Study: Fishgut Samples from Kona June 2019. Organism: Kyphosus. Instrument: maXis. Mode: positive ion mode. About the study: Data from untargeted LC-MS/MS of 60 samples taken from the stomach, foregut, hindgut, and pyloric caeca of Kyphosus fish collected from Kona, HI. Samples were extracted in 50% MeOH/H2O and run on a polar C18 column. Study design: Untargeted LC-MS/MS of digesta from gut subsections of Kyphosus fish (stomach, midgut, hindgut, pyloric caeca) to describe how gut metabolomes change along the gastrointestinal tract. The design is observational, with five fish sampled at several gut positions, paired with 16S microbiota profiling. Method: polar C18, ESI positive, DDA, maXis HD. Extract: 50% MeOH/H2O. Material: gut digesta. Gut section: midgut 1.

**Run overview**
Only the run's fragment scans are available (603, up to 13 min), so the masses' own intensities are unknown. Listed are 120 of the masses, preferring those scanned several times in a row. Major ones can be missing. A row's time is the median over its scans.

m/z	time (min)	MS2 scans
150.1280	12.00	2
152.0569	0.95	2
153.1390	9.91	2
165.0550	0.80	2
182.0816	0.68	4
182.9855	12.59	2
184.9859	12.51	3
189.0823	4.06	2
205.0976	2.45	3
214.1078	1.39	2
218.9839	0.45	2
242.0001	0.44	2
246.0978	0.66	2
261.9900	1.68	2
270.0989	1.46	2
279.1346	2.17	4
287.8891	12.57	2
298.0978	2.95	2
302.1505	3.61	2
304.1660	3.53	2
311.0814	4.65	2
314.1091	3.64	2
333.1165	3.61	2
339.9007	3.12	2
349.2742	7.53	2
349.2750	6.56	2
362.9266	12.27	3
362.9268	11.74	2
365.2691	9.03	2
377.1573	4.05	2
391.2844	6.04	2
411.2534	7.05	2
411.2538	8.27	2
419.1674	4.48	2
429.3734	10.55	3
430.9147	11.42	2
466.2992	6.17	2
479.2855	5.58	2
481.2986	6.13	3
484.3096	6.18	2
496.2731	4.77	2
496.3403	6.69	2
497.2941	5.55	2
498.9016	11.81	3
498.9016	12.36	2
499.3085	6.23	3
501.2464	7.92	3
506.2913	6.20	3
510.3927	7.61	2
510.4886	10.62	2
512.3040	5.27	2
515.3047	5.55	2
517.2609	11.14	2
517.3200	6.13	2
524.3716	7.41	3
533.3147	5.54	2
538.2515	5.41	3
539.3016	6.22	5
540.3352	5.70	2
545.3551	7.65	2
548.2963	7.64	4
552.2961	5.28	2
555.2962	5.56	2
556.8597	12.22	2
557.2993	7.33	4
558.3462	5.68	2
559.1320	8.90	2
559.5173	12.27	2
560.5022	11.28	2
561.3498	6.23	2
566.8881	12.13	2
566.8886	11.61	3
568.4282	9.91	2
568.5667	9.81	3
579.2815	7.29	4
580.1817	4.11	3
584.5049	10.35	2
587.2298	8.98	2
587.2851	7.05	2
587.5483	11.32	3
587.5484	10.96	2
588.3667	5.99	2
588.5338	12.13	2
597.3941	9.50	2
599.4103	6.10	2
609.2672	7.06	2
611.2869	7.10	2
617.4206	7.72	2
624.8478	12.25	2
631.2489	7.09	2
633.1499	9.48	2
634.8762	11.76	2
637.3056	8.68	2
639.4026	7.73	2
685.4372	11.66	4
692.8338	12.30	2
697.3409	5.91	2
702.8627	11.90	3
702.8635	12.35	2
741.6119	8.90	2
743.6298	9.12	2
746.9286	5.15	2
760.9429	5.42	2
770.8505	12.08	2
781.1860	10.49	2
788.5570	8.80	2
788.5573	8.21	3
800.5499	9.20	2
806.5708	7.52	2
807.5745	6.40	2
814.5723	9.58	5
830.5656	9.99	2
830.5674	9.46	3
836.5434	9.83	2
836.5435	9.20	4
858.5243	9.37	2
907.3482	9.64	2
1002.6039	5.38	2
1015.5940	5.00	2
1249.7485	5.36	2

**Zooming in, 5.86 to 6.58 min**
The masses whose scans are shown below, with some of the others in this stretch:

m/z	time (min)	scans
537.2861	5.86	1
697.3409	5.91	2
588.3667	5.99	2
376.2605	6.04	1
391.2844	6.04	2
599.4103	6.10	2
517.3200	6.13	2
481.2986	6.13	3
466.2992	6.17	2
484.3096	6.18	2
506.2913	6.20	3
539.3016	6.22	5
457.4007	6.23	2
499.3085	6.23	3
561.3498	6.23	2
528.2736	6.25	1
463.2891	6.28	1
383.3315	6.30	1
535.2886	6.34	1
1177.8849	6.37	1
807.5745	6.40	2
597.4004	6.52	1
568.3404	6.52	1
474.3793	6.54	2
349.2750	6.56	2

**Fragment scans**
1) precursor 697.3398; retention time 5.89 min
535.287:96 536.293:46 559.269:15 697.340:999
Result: Likely formula C33H54O14 ([M+Na]+, ion C33H54NaO14+). A better scan would help confirm this. Estimated probability 0.72.
Peak formulas, by exact mass:
  m/z 697.340 C33H54NaO14+ (precursor)
  m/z 536.293 C27H45NaO9+•
  m/z 535.287 C27H44NaO9+

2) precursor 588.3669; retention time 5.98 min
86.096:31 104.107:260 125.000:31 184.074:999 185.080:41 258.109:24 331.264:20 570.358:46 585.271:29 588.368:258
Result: Lipid PC 22:3 (C30H54NO8P, [M+H]+); chains and positions are not fixed. Estimated probability 0.93.
Peak formulas, by exact mass:
  m/z 588.368 C30H55NO8P+ (precursor)
  m/z 570.358 C30H53NO7P+
  m/z 185.080 C9H13O4+
  m/z 184.074 C5H15NO4P+
  m/z 104.107 C5H14NO+

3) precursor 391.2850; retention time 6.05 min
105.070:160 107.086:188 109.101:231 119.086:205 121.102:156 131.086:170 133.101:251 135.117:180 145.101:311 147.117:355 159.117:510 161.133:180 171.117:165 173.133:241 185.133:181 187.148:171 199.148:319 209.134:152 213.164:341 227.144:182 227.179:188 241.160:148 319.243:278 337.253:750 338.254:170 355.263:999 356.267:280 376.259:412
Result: Likely formula C24H38O4 ([M+H]+, ion C24H39O4+). Estimated probability 0.77. Likely class: Steroids and steroid derivatives.
Peak formulas, by exact mass:
  m/z 355.263 C24H35O2+
  m/z 337.253 C24H33O+
  m/z 319.243 C24H31+
  m/z 227.179 C17H23+
  m/z 213.164 C16H21+
  m/z 209.134 C16H17+
  m/z 199.148 C15H19+
  m/z 187.148 C14H19+
  m/z 185.133 C14H17+
  m/z 173.133 C13H17+
  m/z 171.117 C13H15+
  m/z 161.133 C12H17+
  m/z 159.117 C12H15+
  m/z 147.117 C11H15+
  m/z 145.101 C11H13+
  m/z 135.117 C10H15+
  m/z 133.101 C10H13+
  m/z 131.086 C10H11+
  m/z 121.102 C9H13+
  m/z 119.086 C9H11+
  m/z 109.101 C8H13+
  m/z 107.086 C8H11+
  m/z 105.070 C8H9+
Ranked candidates for C24H38O4 [M+H]+:
  3beta,6beta-Dihydroxychol-4-en-24-oic Acid, CC(CCC(=O)O)C1CCC2C3CC(O)C4=CC(O)CCC4(C)C3CCC12C (6%)
  3beta,7beta-Dihydroxychol-5-en-24-oic Acid, CC(CCC(=O)O)C1CCC2C3C(O)C=C4CC(O)CCC4(C)C3CCC12C (6%)
  other (88%)

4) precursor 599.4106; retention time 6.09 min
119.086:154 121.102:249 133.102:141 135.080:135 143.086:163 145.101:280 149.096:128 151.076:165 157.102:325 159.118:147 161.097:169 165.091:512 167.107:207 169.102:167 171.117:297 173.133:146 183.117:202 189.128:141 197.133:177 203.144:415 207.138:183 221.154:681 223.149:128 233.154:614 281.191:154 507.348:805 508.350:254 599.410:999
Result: Ion formula probably C40H55O4+. Estimated probability 0.79.
Peak formulas, by exact mass:
  m/z 599.410 C40H55O4+ (precursor)
  m/z 507.348 C33H47O4+
  m/z 281.191 C20H25O+
  m/z 233.154 C15H21O2+
  m/z 223.149 C17H19+
  m/z 221.154 C14H21O2+
  m/z 207.138 C13H19O2+
  m/z 203.144 C14H19O+
  m/z 197.133 C15H17+
  m/z 189.128 C13H17O+
  m/z 183.117 C14H15+
  m/z 173.133 C13H17+
  m/z 171.117 C13H15+
  m/z 169.102 C13H13+
  m/z 167.107 C10H15O2+
  m/z 165.091 C10H13O2+
  m/z 161.097 C11H13O+
  m/z 159.118 C12H15+
  m/z 157.102 C12H13+
  m/z 151.076 C9H11O2+
  m/z 149.096 C10H13O+
  m/z 145.101 C11H13+
  m/z 143.086 C11H11+
  m/z 135.080 C9H11O+
  m/z 133.102 C10H13+
  m/z 121.102 C9H13+
  m/z 119.086 C9H11+

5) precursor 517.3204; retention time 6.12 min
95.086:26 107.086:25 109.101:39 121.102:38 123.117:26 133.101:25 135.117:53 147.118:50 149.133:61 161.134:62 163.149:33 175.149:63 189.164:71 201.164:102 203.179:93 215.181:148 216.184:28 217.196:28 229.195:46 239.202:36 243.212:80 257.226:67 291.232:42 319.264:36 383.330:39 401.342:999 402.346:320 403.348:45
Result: Likely formula C27H48O7S ([M+H]+, ion C27H49O7S+).

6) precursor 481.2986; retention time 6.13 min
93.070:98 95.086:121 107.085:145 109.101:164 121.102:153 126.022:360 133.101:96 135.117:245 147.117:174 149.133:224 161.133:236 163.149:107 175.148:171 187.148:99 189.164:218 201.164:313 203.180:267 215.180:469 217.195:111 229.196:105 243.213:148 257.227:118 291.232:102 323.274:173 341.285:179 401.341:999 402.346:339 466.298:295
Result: Elutes with scan 5, and together they fit one molecule, C27H48O7S, as [M+H]+ there and [M+H-2H2O]+ here. The ion is then C27H45O5S+.
Peak formulas, by exact mass:
  m/z 401.341 C27H45O2+
  m/z 341.285 C24H37O+
  m/z 323.274 C24H35+
  m/z 291.232 C19H31O2+
  m/z 257.227 C19H29+
  m/z 229.196 C17H25+
  m/z 217.195 C16H25+
  m/z 215.180 C16H23+
  m/z 203.180 C15H23+
  m/z 201.164 C15H21+
  m/z 189.164 C14H21+
  m/z 187.148 C14H19+
  m/z 175.148 C13H19+
  m/z 163.149 C12H19+
  m/z 161.133 C12H17+
  m/z 149.133 C11H17+
  m/z 147.117 C11H15+
  m/z 135.117 C10H15+
  m/z 133.101 C10H13+
  m/z 121.102 C9H13+
  m/z 109.101 C8H13+
  m/z 107.085 C8H11+
  m/z 95.086 C7H11+
  m/z 93.070 C7H9+

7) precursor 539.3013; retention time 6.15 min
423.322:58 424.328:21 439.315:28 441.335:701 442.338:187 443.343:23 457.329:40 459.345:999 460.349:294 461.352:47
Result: Likely formula C27H48O7S ([M+Na]+, ion C27H48NaO7S+). Estimated probability 0.82. Likely class: Steroids and steroid derivatives. A better scan would help confirm this.
Peak formulas, by exact mass:
  m/z 459.345 C27H48NaO4+
  m/z 441.335 C27H46NaO3+

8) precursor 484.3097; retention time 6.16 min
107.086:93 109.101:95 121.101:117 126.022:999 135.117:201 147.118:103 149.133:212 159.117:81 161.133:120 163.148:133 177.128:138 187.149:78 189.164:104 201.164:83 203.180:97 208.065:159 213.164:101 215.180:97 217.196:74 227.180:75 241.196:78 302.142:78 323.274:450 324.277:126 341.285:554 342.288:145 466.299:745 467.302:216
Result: [M+H]+, C26H45NO5S, CC(CCC(=O)NCCS(=O)(=O)O)C1CCC2C3CCC4CC(O)CCC4(C)C3CCC12C, Taurolithocholic acid [level 2]. Belongs to Lipids and lipid-like molecules / Steroids and steroid derivatives.
Peak formulas, by exact mass:
  m/z 466.299 C26H44NO4S+
  m/z 341.285 C24H37O+
  m/z 323.274 C24H35+
  m/z 302.142 C14H24NO4S+
  m/z 241.196 C18H25+
  m/z 227.180 C17H23+
  m/z 217.196 C16H25+
  m/z 215.180 C16H23+
  m/z 213.164 C16H21+
  m/z 208.065 C7H14NO4S+ (piece *C(C)CCC(=O)NCCS(=O)(=O)O)
  m/z 203.180 C15H23+
  m/z 201.164 C15H21+
  m/z 189.164 C14H21+
  m/z 187.149 C14H19+
  m/z 177.128 C12H17O+
  m/z 163.148 C12H19+
  m/z 161.133 C12H17+
  m/z 159.117 C12H15+
  m/z 149.133 C11H17+
  m/z 147.118 C11H15+
  m/z 135.117 C10H15+
  m/z 126.022 C2H8NO3S+
  m/z 121.101 C9H13+
  m/z 109.101 C8H13+
  m/z 107.086 C8H11+

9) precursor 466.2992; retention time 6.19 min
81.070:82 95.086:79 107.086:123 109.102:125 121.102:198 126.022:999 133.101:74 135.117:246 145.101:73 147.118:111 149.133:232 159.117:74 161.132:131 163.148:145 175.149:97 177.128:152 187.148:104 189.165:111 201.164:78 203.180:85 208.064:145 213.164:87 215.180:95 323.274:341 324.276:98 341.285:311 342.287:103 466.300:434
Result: Comes out with scan 8, and the two masses fit one molecule, C26H45NO5S, as [M+H]+ there and [M+H-H2O]+ here. That would make the ion C26H44NO4S+.
Peak formulas, by exact mass:
  m/z 466.300 C26H44NO4S+ (precursor)
  m/z 341.285 C24H37O+
  m/z 323.274 C24H35+
  m/z 215.180 C16H23+
  m/z 213.164 C16H21+
  m/z 208.064 C7H14NO4S+
  m/z 203.180 C15H23+
  m/z 201.164 C15H21+
  m/z 189.165 C14H21+
  m/z 187.148 C14H19+
  m/z 177.128 C12H17O+
  m/z 175.149 C13H19+
  m/z 163.148 C12H19+
  m/z 161.132 C12H17+
  m/z 159.117 C12H15+
  m/z 149.133 C11H17+
  m/z 147.118 C11H15+
  m/z 145.101 C11H13+
  m/z 135.117 C10H15+
  m/z 133.101 C10H13+
  m/z 126.022 C2H8NO3S+
  m/z 121.102 C9H13+
  m/z 109.102 C8H13+
  m/z 107.086 C8H11+
  m/z 95.086 C7H11+
  m/z 81.070 C6H9+

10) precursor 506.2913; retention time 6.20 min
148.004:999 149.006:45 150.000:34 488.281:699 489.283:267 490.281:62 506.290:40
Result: Comes out with scan 8, and together they fit one molecule, C26H45NO5S, as [M+H]+ there and [M+Na]+ here. That would make the ion C26H45NNaO5S+.
Peak formulas, by exact mass:
  m/z 506.290 C26H45NNaO5S+ (precursor)
  m/z 488.281 C26H43NNaO4S+
Ranked candidates for C26H45NO5S [M+Na]+:
  CC(CCC(=O)NCCS(=O)(=O)O)C1CCC2C3C(O)CC4CCCCC4(C)C3CCC12C (8%)
  CC(CCC(=O)NCCS(=O)(=O)O)C1CCC2C3CCC4CC(O)CCC4(C)C3CC(C)C12 (4%)
  other (88%)

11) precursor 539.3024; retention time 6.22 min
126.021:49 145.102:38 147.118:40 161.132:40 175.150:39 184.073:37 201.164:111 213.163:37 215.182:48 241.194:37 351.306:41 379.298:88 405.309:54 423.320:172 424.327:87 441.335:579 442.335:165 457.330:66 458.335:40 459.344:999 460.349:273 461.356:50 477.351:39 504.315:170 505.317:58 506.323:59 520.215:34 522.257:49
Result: Likely formula C27H48O7S ([M+Na]+, ion C27H48NaO7S+). Estimated probability 0.81. Likely class: Steroids and steroid derivatives.
Peak formulas, by exact mass:
  m/z 459.344 C27H48NaO4+
  m/z 457.330 C27H46NaO4+
  m/z 441.335 C27H46NaO3+
  m/z 215.182 C13H27S+
  m/z 201.164 C15H21+

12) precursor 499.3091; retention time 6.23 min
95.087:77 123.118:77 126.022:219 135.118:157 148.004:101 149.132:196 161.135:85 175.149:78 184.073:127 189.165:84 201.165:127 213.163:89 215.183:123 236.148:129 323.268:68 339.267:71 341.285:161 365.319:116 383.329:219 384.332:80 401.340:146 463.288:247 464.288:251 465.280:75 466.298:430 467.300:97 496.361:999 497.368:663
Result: Ion formula probably C27H47O6S+. Much of the strong signal is not assigned to this ion.

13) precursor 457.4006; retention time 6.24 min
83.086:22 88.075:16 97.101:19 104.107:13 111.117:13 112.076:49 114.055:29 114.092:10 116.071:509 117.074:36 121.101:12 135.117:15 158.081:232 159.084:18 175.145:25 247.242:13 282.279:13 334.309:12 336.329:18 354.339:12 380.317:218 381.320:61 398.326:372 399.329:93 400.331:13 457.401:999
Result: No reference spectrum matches. Tentative formulas, best first: C26H53N2O4+ 0.69. The first would be C26H52N2O4 as [M+H]+. Assuming C26H53N2O4+: fragments: 398.326 C23H44NO4+, 380.317 C23H42NO3+, 175.145 C8H19N2O2+, 158.081 C7H12NO3+, 116.071 C5H10NO2+, 114.055 C5H8NO2+, 112.076 C6H10NO+, 83.086 C6H11+. Losses from the precursor: C3H9N to 398.326.

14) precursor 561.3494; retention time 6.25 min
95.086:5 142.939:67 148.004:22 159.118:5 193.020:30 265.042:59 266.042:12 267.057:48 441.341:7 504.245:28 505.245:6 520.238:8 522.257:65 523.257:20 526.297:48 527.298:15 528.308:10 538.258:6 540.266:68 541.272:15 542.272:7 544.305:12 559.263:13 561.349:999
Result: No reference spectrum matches. No confident formula. Fragments with one fitting formula: 159.118 C12H15+, 95.086 C7H11+.

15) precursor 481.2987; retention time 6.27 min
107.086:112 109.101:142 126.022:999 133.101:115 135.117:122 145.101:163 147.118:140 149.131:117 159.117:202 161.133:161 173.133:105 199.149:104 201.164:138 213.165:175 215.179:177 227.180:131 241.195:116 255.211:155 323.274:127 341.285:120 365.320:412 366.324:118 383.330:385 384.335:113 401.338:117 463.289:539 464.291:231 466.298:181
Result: Elutes with scan 5, and the two masses fit one molecule, C27H48O7S, as [M+H]+ there and [M+H-2H2O]+ here. The ion is then C27H45O5S+.
Peak formulas, by exact mass:
  m/z 463.289 C27H43O4S+
  m/z 383.330 C27H43O+
  m/z 341.285 C24H37O+
  m/z 323.274 C24H35+
  m/z 255.211 C19H27+
  m/z 241.195 C18H25+
  m/z 227.180 C17H23+
  m/z 215.179 C16H23+
  m/z 213.165 C16H21+
  m/z 201.164 C15H21+
  m/z 199.149 C15H19+
  m/z 173.133 C13H17+
  m/z 161.133 C12H17+
  m/z 159.117 C12H15+
  m/z 147.118 C11H15+
  m/z 145.101 C11H13+
  m/z 135.117 C10H15+
  m/z 133.101 C10H13+
  m/z 109.101 C8H13+
  m/z 107.086 C8H11+

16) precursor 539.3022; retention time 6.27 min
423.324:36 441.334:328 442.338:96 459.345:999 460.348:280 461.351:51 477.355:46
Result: Likely formula C27H48O7S ([M+Na]+, ion C27H48NaO7S+). Estimated probability 0.87. Likely class: Steroids and steroid derivatives. A better scan would help confirm this.
Peak formulas, by exact mass:
  m/z 459.345 C27H48NaO4+
  m/z 441.334 C27H46NaO3+

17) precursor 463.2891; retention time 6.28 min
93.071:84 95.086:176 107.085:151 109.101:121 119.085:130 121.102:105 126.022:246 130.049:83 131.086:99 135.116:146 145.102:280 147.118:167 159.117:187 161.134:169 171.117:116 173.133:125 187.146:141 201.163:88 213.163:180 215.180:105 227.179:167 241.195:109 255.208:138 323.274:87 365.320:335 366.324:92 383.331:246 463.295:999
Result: Level 3: related to the [M+H-2H2O]+ ion of CARP toxin, CC(CCCC(CO)COS(=O)(=O)O)C1CCC2C3C(O)CC4CC(O)CCC4(C)C3CC(O)C12C, with -H2O2 (-34.0055 Da). That gives C27H43O4S+. The formula is firmer than the structure.
Peak formulas, by exact mass:
  m/z 383.331 C27H43O+
  m/z 365.320 C27H41+
  m/z 241.195 C18H25+
  m/z 227.179 C17H23+
  m/z 215.180 C16H23+
  m/z 213.163 C16H21+
  m/z 201.163 C15H21+
  m/z 173.133 C13H17+
  m/z 171.117 C13H15+
  m/z 159.117 C12H15+
  m/z 147.118 C11H15+
  m/z 145.102 C11H13+
  m/z 135.116 C10H15+
  m/z 131.086 C10H11+
  m/z 121.102 C9H13+
  m/z 119.085 C9H11+
  m/z 109.101 C8H13+
  m/z 107.085 C8H11+
  m/z 95.086 C7H11+

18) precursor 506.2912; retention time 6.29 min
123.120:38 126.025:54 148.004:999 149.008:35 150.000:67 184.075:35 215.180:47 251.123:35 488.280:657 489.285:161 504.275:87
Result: Elutes with scan 8, and the two masses fit one molecule, C26H45NO5S, as [M+H]+ there and [M+Na]+ here. The ion is then C26H45NNaO5S+.
Peak formulas, by exact mass:
  m/z 488.280 C26H43NNaO4S+
  m/z 215.180 C16H23+
Ranked candidates for C26H45NO5S [M+Na]+:
  CC(CCC(=O)NCCS(=O)(=O)O)C1CCC2C3C(O)CC4CCCCC4(C)C3CCC12C (8%)
  CC(CCC(=O)NCCS(=O)(=O)O)C1CCC2C3CCC4CC(O)CCC4(C)C3CC(C)C12 (4%)
  other (88%)

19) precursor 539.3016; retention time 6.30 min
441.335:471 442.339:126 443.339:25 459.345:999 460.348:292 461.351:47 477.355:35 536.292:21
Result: Likely formula C27H48O7S ([M+Na]+, ion C27H48NaO7S+). Estimated probability 0.87. Likely class: Steroids and steroid derivatives.
Peak formulas, by exact mass:
  m/z 459.345 C27H48NaO4+
  m/z 441.335 C27H46NaO3+

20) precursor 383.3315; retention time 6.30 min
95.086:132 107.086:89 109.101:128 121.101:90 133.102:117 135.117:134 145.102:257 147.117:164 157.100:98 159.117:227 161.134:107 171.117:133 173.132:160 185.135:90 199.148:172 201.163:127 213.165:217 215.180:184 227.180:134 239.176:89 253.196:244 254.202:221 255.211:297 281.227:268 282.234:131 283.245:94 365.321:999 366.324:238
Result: Composition C27H43O+; not identified further. Estimated probability 1.00. Likely class: Steroids and steroid derivatives.
Peak formulas, by exact mass:
  m/z 365.321 C27H41+
  m/z 282.234 C21H30+•
  m/z 281.227 C21H29+
  m/z 255.211 C19H27+
  m/z 254.202 C19H26+•
  m/z 253.196 C19H25+
  m/z 227.180 C17H23+
  m/z 215.180 C16H23+
  m/z 213.165 C16H21+
  m/z 201.163 C15H21+
  m/z 199.148 C15H19+
  m/z 173.132 C13H17+
  m/z 171.117 C13H15+
  m/z 159.117 C12H15+
  m/z 147.117 C11H15+
  m/z 135.117 C10H15+
  m/z 133.102 C10H13+
  m/z 121.101 C9H13+
  m/z 109.101 C8H13+
  m/z 107.086 C8H11+
  m/z 95.086 C7H11+

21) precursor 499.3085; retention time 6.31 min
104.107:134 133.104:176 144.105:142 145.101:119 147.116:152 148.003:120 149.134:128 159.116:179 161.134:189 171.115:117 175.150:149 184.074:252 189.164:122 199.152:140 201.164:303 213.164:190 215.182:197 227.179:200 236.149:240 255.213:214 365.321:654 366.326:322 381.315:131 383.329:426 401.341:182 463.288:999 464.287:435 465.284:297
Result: Ion formula probably C27H47O6S+.

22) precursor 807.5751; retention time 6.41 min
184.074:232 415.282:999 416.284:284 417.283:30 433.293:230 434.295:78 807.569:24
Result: Composition C48H80NaO8+; not identified further. Estimated probability 0.97. Likely class: Steroids and steroid derivatives.
Peak formulas, by exact mass:
  m/z 807.569 C48H80NaO8+ (precursor)
  m/z 433.293 C24H42NaO5+
  m/z 415.282 C24H40NaO4+

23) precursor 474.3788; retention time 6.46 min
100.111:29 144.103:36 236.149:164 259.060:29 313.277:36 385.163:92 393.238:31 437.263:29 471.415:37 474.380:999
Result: [M+H]+ of LDGTS 16:0, C26H51NO6 (rule-based lipid annotation).
Peak formulas, by exact mass:
  m/z 474.380 C26H52NO6+ (precursor)
  m/z 236.149 C10H22NO5+

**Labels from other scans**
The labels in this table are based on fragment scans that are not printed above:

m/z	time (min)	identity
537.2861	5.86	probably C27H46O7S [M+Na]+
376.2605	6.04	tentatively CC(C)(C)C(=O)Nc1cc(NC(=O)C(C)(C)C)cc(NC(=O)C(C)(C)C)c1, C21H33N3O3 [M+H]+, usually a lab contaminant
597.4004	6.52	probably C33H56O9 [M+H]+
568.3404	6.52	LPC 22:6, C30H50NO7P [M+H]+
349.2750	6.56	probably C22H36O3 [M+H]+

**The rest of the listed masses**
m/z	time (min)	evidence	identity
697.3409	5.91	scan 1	probably C33H54O14 [M+Na]+
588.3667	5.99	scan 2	PC 22:3, C30H54NO8P [M+H]+
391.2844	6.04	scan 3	probably C24H38O4 [M+H]+
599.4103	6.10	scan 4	tentatively C40H55O4+
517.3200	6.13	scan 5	probably C27H48O7S [M+H]+
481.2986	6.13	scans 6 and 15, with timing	probably [M+H-2H2O]+ of the molecule that gives 517.3200 (C27H48O7S)
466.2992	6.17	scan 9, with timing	probably [M+H-H2O]+ of the molecule that gives 484.3096 (putatively Taurolithocholic acid)
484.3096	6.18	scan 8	putatively Taurolithocholic acid, C26H45NO5S [M+H]+
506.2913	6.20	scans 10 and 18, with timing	probably [M+Na]+ of the molecule that gives 484.3096 (putatively Taurolithocholic acid)
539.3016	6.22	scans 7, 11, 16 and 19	probably C27H48O7S [M+Na]+
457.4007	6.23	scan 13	not assigned
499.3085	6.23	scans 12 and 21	tentatively C27H47O6S+ (the spectrum may be mixed)
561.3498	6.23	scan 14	not assigned
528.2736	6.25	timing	probably [M+2Na-H]+ of the molecule that gives 484.3096 (putatively Taurolithocholic acid)
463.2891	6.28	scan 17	C27H43O4S+
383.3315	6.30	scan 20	C27H43O+
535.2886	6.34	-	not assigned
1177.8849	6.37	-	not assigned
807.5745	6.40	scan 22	C48H80NaO8+
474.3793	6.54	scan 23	LDGTS 16:0, C26H51NO6 [M+H]+

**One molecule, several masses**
- At 6.13 min, 2 masses probably come from one molecule, C27H48O7S: 517.3200 [M+H]+ and 481.2986 [M+H-2H2O]+.
- At 6.18 min, 4 masses probably come from one molecule, putatively Taurolithocholic acid (C26H45NO5S): 484.3096 [M+H]+, 506.2913 [M+Na]+, 466.2992 [M+H-H2O]+ and 528.2736 [M+2Na-H]+.